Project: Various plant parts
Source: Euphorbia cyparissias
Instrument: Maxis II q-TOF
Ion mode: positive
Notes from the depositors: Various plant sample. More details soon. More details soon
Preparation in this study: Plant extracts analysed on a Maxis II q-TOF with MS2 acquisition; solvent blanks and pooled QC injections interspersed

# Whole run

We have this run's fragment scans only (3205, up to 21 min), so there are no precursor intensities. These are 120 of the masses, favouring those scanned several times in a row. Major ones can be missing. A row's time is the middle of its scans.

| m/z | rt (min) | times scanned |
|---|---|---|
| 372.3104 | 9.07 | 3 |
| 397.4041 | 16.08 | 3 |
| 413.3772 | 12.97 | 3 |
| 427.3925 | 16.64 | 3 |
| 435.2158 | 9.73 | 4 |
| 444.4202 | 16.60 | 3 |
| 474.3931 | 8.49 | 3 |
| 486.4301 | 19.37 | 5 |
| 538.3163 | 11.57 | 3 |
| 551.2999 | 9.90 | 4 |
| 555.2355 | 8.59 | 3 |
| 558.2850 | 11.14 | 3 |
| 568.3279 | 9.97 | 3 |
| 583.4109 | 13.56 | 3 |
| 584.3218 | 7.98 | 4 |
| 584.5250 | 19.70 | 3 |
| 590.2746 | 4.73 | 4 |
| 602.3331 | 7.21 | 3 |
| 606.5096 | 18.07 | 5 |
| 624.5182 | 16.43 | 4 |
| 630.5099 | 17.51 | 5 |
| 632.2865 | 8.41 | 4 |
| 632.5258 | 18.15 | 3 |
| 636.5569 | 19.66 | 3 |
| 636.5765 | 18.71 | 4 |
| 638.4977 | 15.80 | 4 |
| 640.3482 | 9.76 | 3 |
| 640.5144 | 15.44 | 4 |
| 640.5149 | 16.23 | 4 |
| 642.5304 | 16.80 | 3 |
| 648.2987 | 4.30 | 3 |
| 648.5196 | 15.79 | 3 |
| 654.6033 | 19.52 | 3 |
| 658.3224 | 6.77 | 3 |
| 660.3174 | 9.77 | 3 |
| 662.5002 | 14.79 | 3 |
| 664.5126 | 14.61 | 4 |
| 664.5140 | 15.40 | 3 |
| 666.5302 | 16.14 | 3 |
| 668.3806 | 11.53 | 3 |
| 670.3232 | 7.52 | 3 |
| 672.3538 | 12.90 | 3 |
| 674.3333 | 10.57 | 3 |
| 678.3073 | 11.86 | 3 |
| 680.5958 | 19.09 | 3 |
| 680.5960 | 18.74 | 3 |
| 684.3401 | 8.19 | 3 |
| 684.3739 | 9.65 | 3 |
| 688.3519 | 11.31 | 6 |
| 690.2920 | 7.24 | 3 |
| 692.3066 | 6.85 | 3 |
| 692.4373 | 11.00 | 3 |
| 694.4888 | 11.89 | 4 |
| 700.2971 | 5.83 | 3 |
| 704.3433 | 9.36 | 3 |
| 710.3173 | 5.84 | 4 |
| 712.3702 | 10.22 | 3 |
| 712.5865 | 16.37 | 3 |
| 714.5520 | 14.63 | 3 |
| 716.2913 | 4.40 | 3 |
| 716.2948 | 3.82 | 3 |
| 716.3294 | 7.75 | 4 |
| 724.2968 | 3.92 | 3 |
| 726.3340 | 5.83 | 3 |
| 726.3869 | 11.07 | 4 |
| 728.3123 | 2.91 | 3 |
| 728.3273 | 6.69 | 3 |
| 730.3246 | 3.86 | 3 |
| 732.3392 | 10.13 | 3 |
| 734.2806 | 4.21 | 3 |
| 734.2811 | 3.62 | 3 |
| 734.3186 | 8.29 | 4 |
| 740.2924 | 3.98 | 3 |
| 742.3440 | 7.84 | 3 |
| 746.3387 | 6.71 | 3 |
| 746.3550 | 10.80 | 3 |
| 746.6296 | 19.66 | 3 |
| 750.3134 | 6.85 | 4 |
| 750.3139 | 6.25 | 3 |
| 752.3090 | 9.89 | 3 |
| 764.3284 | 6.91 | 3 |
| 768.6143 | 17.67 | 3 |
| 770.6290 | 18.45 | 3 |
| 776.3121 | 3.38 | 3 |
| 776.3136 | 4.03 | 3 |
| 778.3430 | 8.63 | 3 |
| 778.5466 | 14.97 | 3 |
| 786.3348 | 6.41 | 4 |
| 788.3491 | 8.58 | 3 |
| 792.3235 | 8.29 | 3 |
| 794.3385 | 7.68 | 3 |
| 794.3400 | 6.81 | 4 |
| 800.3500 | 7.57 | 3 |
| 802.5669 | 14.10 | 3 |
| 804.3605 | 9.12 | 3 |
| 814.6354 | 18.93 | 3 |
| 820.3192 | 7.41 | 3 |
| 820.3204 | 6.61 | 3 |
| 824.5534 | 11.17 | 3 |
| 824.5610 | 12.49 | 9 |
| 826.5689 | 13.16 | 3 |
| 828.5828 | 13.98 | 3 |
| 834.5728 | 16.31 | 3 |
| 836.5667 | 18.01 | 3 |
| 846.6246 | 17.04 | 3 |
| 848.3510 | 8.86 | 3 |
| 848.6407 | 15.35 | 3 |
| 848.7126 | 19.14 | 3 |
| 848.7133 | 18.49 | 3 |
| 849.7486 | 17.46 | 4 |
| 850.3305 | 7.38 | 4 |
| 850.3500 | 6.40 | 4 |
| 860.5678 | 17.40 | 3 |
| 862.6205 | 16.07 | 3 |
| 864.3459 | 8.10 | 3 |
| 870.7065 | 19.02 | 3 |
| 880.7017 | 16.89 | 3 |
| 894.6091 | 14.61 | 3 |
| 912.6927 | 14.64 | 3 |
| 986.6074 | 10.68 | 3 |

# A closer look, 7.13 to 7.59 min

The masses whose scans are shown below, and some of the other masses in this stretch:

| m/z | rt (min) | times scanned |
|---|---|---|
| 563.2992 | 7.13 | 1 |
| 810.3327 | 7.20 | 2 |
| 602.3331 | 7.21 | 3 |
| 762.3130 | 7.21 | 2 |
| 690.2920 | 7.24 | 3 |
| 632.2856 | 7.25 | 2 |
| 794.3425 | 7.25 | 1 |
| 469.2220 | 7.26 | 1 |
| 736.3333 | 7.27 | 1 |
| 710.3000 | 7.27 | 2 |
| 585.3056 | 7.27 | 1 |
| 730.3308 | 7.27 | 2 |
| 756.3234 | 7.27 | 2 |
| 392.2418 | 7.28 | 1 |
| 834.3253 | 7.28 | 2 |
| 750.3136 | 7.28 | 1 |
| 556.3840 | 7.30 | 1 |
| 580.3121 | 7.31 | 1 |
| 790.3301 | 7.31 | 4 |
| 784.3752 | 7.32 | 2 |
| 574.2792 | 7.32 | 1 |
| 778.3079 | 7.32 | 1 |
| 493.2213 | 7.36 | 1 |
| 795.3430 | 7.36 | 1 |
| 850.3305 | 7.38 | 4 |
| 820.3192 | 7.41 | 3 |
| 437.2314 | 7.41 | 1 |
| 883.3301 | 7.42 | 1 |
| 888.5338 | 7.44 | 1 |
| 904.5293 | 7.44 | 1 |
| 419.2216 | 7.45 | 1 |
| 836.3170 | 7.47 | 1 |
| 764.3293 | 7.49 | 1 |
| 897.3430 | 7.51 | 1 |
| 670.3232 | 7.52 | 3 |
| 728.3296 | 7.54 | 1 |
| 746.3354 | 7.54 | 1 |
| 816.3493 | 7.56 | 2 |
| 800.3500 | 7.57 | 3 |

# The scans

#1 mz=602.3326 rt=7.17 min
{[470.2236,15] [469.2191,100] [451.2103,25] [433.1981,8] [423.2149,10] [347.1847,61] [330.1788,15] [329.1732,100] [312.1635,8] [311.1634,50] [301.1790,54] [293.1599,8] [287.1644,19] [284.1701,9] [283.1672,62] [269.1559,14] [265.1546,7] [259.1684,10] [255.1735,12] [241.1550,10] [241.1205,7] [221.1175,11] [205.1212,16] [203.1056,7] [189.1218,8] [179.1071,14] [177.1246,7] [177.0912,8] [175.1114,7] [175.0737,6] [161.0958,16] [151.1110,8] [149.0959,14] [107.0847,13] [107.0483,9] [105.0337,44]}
Tentatively C=C1CC2(O)C(=O)C(C)(C)CC2C(C)(O)C(=O)C2(O)CC(C)C(OC(=O)c3ccccc3)C2C1OC(=O)C(C)C(C)C or a related isomer (C33H44O9, [M+NH4]+). (p = 0.50).
Fragment ions:
105.0337: C7H5O+
107.0483: C7H7O+
107.0847: C8H11+
149.0959: C10H13O+
151.1110: C10H15O+
161.0958: C11H13O+
175.1114: C12H15O+
177.0912: C11H13O2+
179.1071: C11H15O2+
203.1056: C13H15O2+
205.1212: C13H17O2+
221.1175: C13H17O3+
241.1205: C16H17O2+
255.1735: C18H23O+
259.1684: C17H23O2+
283.1672: C19H23O2+
287.1644: C18H23O3+
293.1599: C13H25O7+
301.1790: C19H25O3+
311.1634: C20H23O3+
312.1635: C12H26NO8+
329.1732: C20H25O4+
347.1847: C20H27O5+
423.2149: C26H31O5+
469.2191: C27H33O7+
Possible structures for C33H44O9 [M+NH4]+ (probability):
C=C1CC2(O)C(=O)C(C)(C)CC2C(C)(O)C(=O)C2(O)CC(C)C(OC(=O)c3ccccc3)C2C1OC(=O)C(C)C(C)C (16%)
other (84%)

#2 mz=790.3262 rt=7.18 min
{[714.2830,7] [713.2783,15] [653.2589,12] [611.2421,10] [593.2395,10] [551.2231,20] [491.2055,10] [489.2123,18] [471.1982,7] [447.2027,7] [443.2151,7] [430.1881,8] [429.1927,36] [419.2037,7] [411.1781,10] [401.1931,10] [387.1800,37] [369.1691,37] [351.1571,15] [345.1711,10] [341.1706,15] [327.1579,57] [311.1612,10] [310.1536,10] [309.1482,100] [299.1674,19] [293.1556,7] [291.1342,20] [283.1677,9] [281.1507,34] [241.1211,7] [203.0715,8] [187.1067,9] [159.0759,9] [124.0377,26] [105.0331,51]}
Likely formula C39H48O16 ([M+NH4]+, ion C39H52NO16+). (p = 0.95).
Fragment ions:
105.0331: C7H5O+
203.0715: C12H11O3+
241.1211: C16H17O2+
283.1677: C19H23O2+
293.1556: C20H21O2+
299.1674: C22H21N+•
309.1482: C20H21O3+
327.1579: C20H23O4+
345.1711: C20H25O5+
351.1571: C22H23O4+
369.1691: C22H25O5+
387.1800: C22H27O6+
411.1781: C24H27O6+
429.1927: C24H29O7+
430.1881: C23H28NO7+
447.2027: C24H31O8+
471.1982: C26H31O8+
489.2123: C26H33O9+
491.2055: C29H31O7+
551.2231: C31H35O9+
653.2589: C35H41O12+
713.2783: C37H45O14+

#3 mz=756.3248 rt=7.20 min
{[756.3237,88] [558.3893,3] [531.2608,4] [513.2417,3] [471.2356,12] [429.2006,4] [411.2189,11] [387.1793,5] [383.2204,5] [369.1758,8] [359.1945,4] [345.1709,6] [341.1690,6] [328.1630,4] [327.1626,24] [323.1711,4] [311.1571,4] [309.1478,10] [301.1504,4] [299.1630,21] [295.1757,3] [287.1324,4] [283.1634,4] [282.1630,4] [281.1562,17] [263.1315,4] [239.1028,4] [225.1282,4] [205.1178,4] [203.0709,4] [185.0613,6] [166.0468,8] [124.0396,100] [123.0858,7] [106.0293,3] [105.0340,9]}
Ion formula probably C39H50NO14+. (p = 0.51).
Fragment ions:
105.0340: C7H5O+
124.0396: C6H6NO2+
299.1630: C19H23O3+
309.1478: C20H21O3+
323.1711: C14H27O8+
345.1709: C20H25O5+
369.1758: C15H29O10+
383.2204: C24H31O4+
387.1793: C22H27O6+
471.2356: C27H35O7+
756.3237: C39H50NO14+ precursor

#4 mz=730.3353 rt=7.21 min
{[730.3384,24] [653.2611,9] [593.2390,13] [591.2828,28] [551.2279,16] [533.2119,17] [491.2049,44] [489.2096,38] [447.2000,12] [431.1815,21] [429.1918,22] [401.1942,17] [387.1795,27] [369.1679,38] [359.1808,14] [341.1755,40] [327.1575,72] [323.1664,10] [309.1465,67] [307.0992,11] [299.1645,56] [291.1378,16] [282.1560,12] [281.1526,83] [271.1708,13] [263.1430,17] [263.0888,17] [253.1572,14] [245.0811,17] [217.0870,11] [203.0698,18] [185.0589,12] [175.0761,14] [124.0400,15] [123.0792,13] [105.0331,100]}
Fragments with one fitting formula: 124.0400 C6H6NO2+.

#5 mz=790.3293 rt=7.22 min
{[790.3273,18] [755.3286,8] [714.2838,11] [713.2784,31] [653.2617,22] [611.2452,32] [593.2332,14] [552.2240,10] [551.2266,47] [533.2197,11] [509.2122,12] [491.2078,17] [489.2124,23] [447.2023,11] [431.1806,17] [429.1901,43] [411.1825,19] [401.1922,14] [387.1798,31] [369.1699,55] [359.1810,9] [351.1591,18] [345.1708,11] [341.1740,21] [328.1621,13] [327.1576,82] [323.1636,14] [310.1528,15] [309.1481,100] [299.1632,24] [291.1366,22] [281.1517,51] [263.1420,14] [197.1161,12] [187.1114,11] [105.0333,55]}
Likely formula C39H48O16 ([M+NH4]+, ion C39H52NO16+). (p = 0.98).
Fragment ions:
105.0333: C7H5O+
187.1114: C13H15O+
197.1161: C11H17O3+
263.1420: C19H19O+
281.1517: C19H21O2+
291.1366: C20H19O2+
299.1632: C19H23O3+
309.1481: C20H21O3+
323.1636: C21H23O3+
327.1576: C20H23O4+
341.1740: C21H25O4+
345.1708: C20H25O5+
351.1591: C22H23O4+
359.1810: C28H23+
369.1699: C22H25O5+
387.1798: C22H27O6+
401.1922: C30H25O+
429.1901: C24H29O7+
431.1806: C34H23+
447.2023: C24H31O8+
489.2124: C26H33O9+
491.2078: C29H31O7+
509.2122: C21H35NO13+•
551.2266: C31H35O9+
552.2240: C30H34NO9+
593.2332: C25H39NO15+•
611.2452: C33H39O11+
653.2617: C35H41O12+
713.2784: C37H45O14+
790.3273: C39H52NO16+ precursor

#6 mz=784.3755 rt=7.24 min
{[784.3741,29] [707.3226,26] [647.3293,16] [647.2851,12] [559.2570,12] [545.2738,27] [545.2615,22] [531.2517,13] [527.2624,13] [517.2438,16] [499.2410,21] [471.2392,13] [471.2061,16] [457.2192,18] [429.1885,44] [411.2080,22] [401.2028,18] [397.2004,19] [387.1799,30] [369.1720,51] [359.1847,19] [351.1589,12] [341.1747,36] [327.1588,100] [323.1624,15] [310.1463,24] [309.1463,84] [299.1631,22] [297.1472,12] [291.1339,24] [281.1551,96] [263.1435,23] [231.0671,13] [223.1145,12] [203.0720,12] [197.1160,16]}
Ion formula probably C38H58NO16+. (p = 0.83).
Fragment ions:
197.1160: C11H17O3+
203.0720: C15H9N+•
231.0671: C16H9NO+•
263.1435: C19H19O+
281.1551: C19H21O2+
297.1472: C19H21O3+
299.1631: C19H23O3+
309.1463: C20H21O3+
323.1624: C21H23O3+
327.1588: C20H23O4+
341.1747: C21H25O4+
351.1589: C22H23O4+
359.1847: C21H27O5+
387.1799: C22H27O6+
397.2004: C24H29O5+
401.2028: C16H33O11+
411.2080: C32H27+
429.1885: C24H29O7+
457.2192: C26H33O7+
471.2061: C19H35O13+
471.2392: C27H35O7+
517.2438: C28H37O9+
527.2624: C30H39O8+
545.2615: C26H41O12+
545.2738: C30H41O9+
647.3293: C31H51O14+
707.3226: C36H51O14+
784.3741: C38H58NO16+ precursor

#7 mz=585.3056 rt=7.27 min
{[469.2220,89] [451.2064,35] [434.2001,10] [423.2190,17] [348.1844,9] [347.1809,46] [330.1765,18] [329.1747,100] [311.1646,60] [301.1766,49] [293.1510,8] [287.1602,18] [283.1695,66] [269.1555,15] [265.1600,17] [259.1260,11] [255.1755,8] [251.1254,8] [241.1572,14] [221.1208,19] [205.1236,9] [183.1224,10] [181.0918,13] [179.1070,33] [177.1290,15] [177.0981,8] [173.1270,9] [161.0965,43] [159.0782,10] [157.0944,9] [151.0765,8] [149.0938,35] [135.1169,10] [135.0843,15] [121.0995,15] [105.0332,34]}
Appears at about the same time as scan 1, and together they fit one molecule, C33H44O9, as [M+NH4]+ there and [M+H]+ here. So this ion is probably C33H45O9+.
Fragment ions:
105.0332: C7H5O+
135.1169: C10H15+
151.0765: C9H11O2+
161.0965: C11H13O+
179.1070: C11H15O2+
205.1236: C13H17O2+
241.1572: C17H21O+
255.1755: C18H23O+
265.1600: C19H21O+
269.1555: C18H21O2+
283.1695: C19H23O2+
311.1646: C20H23O3+
329.1747: C20H25O4+
423.2190: C26H31O5+
469.2220: C27H33O7+
Possible structures for C33H44O9 [M+H]+ (probability):
C=C1CC2(O)C(=O)C(C)(C)CC2C(C)(O)C(=O)C2(O)CC(C)C(OC(=O)c3ccccc3)C2C1OC(=O)C(C)C(C)C (13%)
other (87%)

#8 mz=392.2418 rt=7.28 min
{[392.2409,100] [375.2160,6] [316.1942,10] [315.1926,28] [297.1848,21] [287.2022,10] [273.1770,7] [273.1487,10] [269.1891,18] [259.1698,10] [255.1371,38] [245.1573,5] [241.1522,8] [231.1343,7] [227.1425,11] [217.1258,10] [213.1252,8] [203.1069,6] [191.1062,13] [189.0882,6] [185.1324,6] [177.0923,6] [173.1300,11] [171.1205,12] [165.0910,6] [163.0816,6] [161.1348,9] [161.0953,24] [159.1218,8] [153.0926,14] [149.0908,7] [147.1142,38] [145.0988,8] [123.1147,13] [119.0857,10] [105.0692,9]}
Mass differences fit NH3 to 375.2160. Fragments with one fitting formula: 119.0857 C9H11+.

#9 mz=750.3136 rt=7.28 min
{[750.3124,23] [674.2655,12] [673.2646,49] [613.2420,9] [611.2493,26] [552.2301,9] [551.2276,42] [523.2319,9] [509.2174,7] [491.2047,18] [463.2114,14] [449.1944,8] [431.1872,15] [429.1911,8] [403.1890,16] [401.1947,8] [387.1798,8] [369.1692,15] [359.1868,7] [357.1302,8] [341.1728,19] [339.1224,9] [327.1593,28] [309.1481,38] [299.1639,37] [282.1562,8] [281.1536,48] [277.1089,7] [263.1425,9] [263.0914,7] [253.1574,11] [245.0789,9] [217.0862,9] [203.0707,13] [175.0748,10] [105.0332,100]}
Likely formula C40H44O13 ([M+NH4]+, ion C40H48NO13+). (p = 0.99).
Fragment ions:
105.0332: C7H5O+
175.0748: C11H11O2+
203.0707: C12H11O3+
217.0862: C13H13O3+
245.0789: C14H13O4+
253.1574: C18H21O+
263.0914: C14H15O5+
263.1425: C19H19O+
277.1089: C15H17O5+
281.1536: C19H21O2+
299.1639: C19H23O3+
309.1481: C20H21O3+
327.1593: C20H23O4+
339.1224: C20H19O5+
341.1728: C21H25O4+
357.1302: C27H17O+
359.1868: C21H27O5+
369.1692: C22H25O5+
387.1798: C22H27O6+
401.1947: C23H29O6+
403.1890: C26H27O4+
429.1911: C24H29O7+
431.1872: C27H27O5+
449.1944: C27H29O6+
463.2114: C28H31O6+
491.2047: C29H31O7+
509.2174: C29H33O8+
523.2319: C30H35O8+
551.2276: C31H35O9+
611.2493: C33H39O11+
613.2420: C36H37O9+
673.2646: C38H41O11+
750.3124: C40H48NO13+ precursor

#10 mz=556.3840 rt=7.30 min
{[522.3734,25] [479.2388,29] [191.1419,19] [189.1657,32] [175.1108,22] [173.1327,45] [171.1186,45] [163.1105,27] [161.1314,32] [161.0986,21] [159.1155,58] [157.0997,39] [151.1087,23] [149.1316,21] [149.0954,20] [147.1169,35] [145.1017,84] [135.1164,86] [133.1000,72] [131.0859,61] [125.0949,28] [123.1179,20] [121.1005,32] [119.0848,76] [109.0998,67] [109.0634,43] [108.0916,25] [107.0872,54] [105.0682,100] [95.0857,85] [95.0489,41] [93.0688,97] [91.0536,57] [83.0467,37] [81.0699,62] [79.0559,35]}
Likely formula C30H50O8 ([M+NH4]+, ion C30H54NO8+). (p = 0.94). Likely class: Prenol lipids.
Fragment ions:
81.0699: C6H9+
91.0536: C7H7+
93.0688: C7H9+
95.0489: C6H7O+
95.0857: C7H11+
119.0848: C9H11+
121.1005: C9H13+
123.1179: C9H15+
125.0949: C8H13O+
131.0859: C10H11+
133.1000: C10H13+
135.1164: C10H15+
145.1017: C11H13+
147.1169: C11H15+
149.0954: C10H13O+
149.1316: C11H17+
161.1314: C12H17+
163.1105: C11H15O+
173.1327: C13H17+
175.1108: C12H15O+
191.1419: C13H19O+

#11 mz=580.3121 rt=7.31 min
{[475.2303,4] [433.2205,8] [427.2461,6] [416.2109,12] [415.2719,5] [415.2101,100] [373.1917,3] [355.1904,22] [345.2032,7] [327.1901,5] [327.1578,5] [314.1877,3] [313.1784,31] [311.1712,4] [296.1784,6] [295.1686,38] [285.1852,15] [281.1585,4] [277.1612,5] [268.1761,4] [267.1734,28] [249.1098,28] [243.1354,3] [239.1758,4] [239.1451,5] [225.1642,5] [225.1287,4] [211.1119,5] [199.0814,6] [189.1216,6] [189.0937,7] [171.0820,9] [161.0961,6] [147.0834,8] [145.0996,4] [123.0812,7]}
Likely formula C30H42O10 ([M+NH4]+, ion C30H46NO10+). (p = 0.82).
Fragment ions:
123.0812: C8H11O+
161.0961: C11H13O+
199.0814: C6H15O7+
211.1119: C15H15O+
225.1287: C16H17O+
225.1642: C17H21+
267.1734: C19H23O+
281.1585: C12H25O7+
285.1852: C19H25O2+
295.1686: C20H23O2+
311.1712: C13H27O8+
313.1784: C20H25O3+
327.1578: C20H23O4+
355.1904: C22H27O4+
415.2101: C24H31O6+
427.2461: C26H35O5+
433.2205: C24H33O7+
475.2303: C26H35O8+
Possible structures for C30H42O10 [M+NH4]+ (probability):
Esulatin J, (rel)-, C=C1C(OC(=O)C(C)C)CC(=O)C(C)(C)C=CC(C)C(=O)C2(OC(C)=O)CC(C)C(OC(C)=O)C2C1OC(C)=O (15%)
other (85%)

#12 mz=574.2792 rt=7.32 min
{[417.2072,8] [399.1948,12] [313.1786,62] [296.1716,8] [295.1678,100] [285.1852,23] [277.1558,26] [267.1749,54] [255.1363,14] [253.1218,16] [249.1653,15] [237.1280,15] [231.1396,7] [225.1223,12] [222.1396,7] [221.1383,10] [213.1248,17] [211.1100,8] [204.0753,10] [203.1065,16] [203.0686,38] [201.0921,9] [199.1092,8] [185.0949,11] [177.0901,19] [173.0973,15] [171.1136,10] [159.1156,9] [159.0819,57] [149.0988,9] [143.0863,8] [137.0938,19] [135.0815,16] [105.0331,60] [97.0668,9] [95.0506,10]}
Likely formula C34H36O7 ([M+NH4]+, ion C34H40NO7+). (p = 0.91). Likely class: Prenol lipids.
Fragment ions:
105.0331: C7H5O+
135.0815: C9H11O+
143.0863: C11H11+
159.1156: C12H15+
173.0973: C12H13O+
177.0901: C11H13O2+
185.0949: C13H13O+
201.0921: C13H13O2+
203.1065: C13H15O2+
211.1100: C15H15O+
231.1396: C15H19O2+
237.1280: C17H17O+
249.1653: C19H21+
253.1218: C17H17O2+
255.1363: C17H19O2+
267.1749: C19H23O+
285.1852: C19H25O2+
295.1678: C20H23O2+
313.1786: C20H25O3+
399.1948: C27H27O3+
417.2072: C27H29O4+

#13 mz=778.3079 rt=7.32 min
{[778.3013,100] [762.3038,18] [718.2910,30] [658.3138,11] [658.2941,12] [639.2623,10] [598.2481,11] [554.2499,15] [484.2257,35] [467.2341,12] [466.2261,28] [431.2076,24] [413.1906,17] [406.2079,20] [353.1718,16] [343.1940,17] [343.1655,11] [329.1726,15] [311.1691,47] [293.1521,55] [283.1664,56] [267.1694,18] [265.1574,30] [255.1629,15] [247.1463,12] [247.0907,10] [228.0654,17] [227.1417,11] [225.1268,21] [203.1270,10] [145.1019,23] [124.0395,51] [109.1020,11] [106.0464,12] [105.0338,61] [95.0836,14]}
Ion formula probably C41H48NO14+. (p = 0.61).
Fragment ions:
105.0338: C7H5O+
109.1020: C8H13+
124.0395: C6H6NO2+
145.1019: C11H13+
203.1270: C10H19O4+
225.1268: C16H17O+
227.1417: C16H19O+
228.0654: C13H10NO3+
247.1463: C19H19+
255.1629: C17H21NO+•
265.1574: C19H21O+
293.1521: C20H21O2+
311.1691: C13H27O8+
329.1726: C20H25O4+
343.1940: C14H31O9+
406.2079: C18H32NO9+
413.1906: C31H25O+
431.2076: C24H31O7+
484.2257: C31H32O5+•
658.3138: C39H46O9+•
718.2910: C39H44NO12+
778.3013: C41H48NO14+ precursor
Possible structures for C41H47NO14 [M+H]+ (probability):
Kansuinin e, C=C1C(OC(C)=O)C(OC(=O)c2ccccc2)C(OC(=O)c2cccnc2)C(C)(C)C2OC2C(C)C(=O)C2(OC(C)=O)CC(C)C(OC(C)=O)C2C1OC(C)=O (38%)
other (62%)

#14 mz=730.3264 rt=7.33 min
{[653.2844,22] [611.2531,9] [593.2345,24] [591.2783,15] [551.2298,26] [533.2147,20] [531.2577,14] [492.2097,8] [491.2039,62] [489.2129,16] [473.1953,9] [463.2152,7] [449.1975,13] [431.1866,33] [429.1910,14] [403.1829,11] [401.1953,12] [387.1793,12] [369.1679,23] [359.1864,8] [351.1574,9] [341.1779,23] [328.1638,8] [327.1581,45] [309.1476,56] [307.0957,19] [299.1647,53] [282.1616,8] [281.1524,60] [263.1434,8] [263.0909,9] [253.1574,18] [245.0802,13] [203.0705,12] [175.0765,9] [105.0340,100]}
Ion formula probably C34H52NO16+. (p = 0.60).
Fragment ions:
105.0340: C7H5O+
175.0765: C11H11O2+
203.0705: C12H11O3+
245.0802: C14H13O4+
253.1574: C18H21O+
263.0909: C14H15O5+
263.1434: C19H19O+
281.1524: C19H21O2+
299.1647: C19H23O3+
307.0957: C19H15O4+
309.1476: C20H21O3+
327.1581: C20H23O4+
351.1574: C22H23O4+
359.1864: C21H27O5+
369.1679: C22H25O5+
387.1793: C22H27O6+
401.1953: C23H29O6+
403.1829: C15H31O12+
429.1910: C24H29O7+
463.2152: C21H35O11+
489.2129: C26H33O9+
531.2577: C29H39O9+
591.2783: C31H43O11+
593.2345: C25H39NO15+•
653.2844: C32H45O14+

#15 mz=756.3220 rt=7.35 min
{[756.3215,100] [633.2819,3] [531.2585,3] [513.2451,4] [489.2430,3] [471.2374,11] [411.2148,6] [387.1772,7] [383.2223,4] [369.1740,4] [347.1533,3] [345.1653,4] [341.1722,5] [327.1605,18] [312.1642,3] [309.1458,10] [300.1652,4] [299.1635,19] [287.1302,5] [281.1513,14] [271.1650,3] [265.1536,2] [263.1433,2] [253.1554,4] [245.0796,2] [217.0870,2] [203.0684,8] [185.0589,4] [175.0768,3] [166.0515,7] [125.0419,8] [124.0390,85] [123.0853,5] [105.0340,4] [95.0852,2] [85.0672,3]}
Ion formula probably C39H50NO14+. (p = 0.51).
Fragment ions:
105.0340: C7H5O+
124.0390: C6H6NO2+
185.0589: C12H9O2+
281.1513: C19H21O2+
299.1635: C19H23O3+
327.1605: C20H23O4+
341.1722: C21H25O4+
345.1653: C27H21+
369.1740: C15H29O10+
383.2223: C24H31O4+
411.2148: C25H31O5+
471.2374: C27H35O7+
756.3215: C39H50NO14+ precursor

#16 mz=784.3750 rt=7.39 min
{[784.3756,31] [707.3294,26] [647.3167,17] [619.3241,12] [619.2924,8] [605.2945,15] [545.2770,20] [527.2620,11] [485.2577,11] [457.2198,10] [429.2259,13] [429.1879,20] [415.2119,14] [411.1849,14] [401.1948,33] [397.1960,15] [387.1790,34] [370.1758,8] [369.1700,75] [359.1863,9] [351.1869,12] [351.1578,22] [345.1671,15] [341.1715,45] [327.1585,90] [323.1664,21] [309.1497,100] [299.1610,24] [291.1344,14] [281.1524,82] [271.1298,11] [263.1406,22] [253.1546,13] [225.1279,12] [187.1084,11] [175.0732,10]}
Ion formula probably C38H58NO16+. (p = 0.83).
Fragment ions:
225.1279: C16H17O+
281.1524: C19H21O2+
309.1497: C20H21O3+
327.1585: C20H23O4+
345.1671: C20H25O5+
351.1578: C22H23O4+
359.1863: C21H27O5+
369.1700: C22H25O5+
387.1790: C22H27O6+
397.1960: C31H25+
401.1948: C23H29O6+
411.1849: C17H31O11+
415.2119: C24H31O6+
429.2259: C25H33O6+
457.2198: C26H33O7+
485.2577: C21H41O12+
527.2620: C30H39O8+
605.2945: C32H45O11+
619.3241: C37H47O8+
647.3167: C30H49NO14+•
707.3294: C36H51O14+
784.3756: C38H58NO16+ precursor

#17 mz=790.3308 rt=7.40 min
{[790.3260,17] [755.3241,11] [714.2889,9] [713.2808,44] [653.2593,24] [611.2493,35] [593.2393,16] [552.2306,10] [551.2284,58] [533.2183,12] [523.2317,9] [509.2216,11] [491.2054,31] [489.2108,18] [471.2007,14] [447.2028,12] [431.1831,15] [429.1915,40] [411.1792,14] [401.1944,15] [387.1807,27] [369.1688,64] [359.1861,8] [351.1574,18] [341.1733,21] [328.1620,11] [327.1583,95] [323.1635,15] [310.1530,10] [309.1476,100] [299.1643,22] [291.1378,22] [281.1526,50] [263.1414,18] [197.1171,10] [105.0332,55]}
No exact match. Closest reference: Kansuinine A, C=C1C(OC(C)=O)C(OC(=O)c2ccccc2)C(OC(C)=O)C(C)(C)C2OC(O)(C(C)C2=O)C2(OC(C)=O)CC(C)C(OC(C)=O)C2C1OC(C)=O ([M+NH4]+ 748.3175), shifted by +42.0106 (+C2H2O). 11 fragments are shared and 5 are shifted. Likely C39H48O16, observed as [M+NH4]+. Treat the relationship as a lead only.
Fragment ions:
105.0332: C7H5O+
281.1526: C19H21O2+
299.1643: C19H23O3+
309.1476: C20H21O3+
323.1635: C21H23O3+
327.1583: C20H23O4+
341.1733: C21H25O4+
351.1574: C22H23O4+
369.1688: C22H25O5+
387.1807: C22H27O6+
411.1792: C24H27O6+
429.1915: C24H29O7+
431.1831: C27H27O5+
447.2028: C24H31O8+
471.2007: C26H31O8+
489.2108: C26H33O9+
491.2054: C29H31O7+
533.2183: C31H33O8+
551.2284: C31H35O9+
611.2493: C33H39O11+
653.2593: C35H41O12+
713.2808: C37H45O14+
790.3260: C39H52NO16+ precursor

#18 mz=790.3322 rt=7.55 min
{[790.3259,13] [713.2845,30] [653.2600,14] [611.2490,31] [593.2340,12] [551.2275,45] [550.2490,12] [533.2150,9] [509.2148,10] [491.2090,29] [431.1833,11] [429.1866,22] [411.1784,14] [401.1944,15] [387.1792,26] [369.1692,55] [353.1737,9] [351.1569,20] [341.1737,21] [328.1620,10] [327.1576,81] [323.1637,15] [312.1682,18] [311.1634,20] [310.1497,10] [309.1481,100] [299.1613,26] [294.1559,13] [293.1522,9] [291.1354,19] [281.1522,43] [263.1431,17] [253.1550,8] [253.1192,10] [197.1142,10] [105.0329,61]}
Likely formula C39H48O16 ([M+NH4]+, ion C39H52NO16+). (p = 0.97).
Fragment ions:
105.0329: C7H5O+
263.1431: C19H19O+
281.1522: C19H21O2+
293.1522: C20H21O2+
294.1559: C12H24NO7+
309.1481: C20H21O3+
311.1634: C20H23O3+
323.1637: C21H23O3+
327.1576: C20H23O4+
341.1737: C21H25O4+
351.1569: C22H23O4+
353.1737: C22H25O4+
369.1692: C22H25O5+
387.1792: C22H27O6+
401.1944: C23H29O6+
411.1784: C24H27O6+
429.1866: C31H25O2+
431.1833: C27H27O5+
509.2148: C29H33O8+
533.2150: C31H33O8+
550.2490: C24H40NO13+
551.2275: C31H35O9+
593.2340: C33H37O10+
611.2490: C33H39O11+
653.2600: C35H41O12+
713.2845: C37H45O14+
790.3259: C39H52NO16+ precursor

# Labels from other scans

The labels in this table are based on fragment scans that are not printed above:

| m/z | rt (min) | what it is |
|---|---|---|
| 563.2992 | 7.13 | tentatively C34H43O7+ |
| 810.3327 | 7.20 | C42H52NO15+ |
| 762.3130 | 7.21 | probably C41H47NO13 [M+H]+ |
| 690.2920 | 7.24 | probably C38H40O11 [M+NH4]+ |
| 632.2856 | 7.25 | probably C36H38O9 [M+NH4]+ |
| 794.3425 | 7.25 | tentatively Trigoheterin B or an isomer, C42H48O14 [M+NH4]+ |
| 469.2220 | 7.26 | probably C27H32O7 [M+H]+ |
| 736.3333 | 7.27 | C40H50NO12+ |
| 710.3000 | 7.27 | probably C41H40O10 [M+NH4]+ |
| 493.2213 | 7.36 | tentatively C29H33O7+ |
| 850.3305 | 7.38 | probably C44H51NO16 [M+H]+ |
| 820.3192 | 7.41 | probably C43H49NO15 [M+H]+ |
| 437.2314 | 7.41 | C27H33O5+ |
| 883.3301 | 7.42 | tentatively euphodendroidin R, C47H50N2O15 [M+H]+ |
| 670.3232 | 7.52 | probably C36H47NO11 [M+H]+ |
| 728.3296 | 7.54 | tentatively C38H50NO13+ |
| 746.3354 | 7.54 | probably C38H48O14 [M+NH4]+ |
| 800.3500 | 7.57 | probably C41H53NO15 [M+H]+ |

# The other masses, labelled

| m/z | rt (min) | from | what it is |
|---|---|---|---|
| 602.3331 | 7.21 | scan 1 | tentatively C=C1CC2(O)C(=O)C(C)(C)CC2C(C)(O)C(=O)C2(O)CC(C)C(OC(=O)c3ccccc3)C2C1OC(=O)C(C)C(C)C or an isomer, C33H44O9 [M+NH4]+ |
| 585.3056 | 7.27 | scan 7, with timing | probably [M+H]+ of the molecule that gives 602.3331 (C33H44O9) |
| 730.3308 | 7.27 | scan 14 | tentatively C34H52NO16+ |
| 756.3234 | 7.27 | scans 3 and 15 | tentatively C39H50NO14+ |
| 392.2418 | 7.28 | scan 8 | unassigned |
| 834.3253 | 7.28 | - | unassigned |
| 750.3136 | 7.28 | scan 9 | probably C40H44O13 [M+NH4]+ |
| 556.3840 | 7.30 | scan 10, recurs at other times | probably C30H50O8 [M+NH4]+ (perhaps background, or a peak's tail) |
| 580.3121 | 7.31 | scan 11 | probably C30H42O10 [M+NH4]+ |
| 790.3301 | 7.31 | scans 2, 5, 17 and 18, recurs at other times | probably C39H48O16 [M+NH4]+ (perhaps background, or a peak's tail) |
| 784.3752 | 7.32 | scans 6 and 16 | tentatively C38H58NO16+ |
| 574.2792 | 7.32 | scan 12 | probably C34H36O7 [M+NH4]+ |
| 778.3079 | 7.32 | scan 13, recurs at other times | tentatively C41H48NO14+ (perhaps background, or a peak's tail) |
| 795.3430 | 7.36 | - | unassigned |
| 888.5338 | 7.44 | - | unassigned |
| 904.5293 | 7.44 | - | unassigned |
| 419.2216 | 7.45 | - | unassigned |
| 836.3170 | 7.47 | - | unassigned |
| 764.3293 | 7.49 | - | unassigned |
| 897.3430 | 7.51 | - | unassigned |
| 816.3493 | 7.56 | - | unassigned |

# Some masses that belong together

- At 7.21 min, 2 masses probably come from one molecule, tentatively C=C1CC2(O)C(=O)C(C)(C)CC2C(C)(O)C(=O)C2(O)CC(C)C(OC(=O)c3ccccc3)C2C1OC(=O)C(C)C(C)C or an isomer (C33H44O9): 602.3331 [M+NH4]+ and 585.3056 [M+H]+.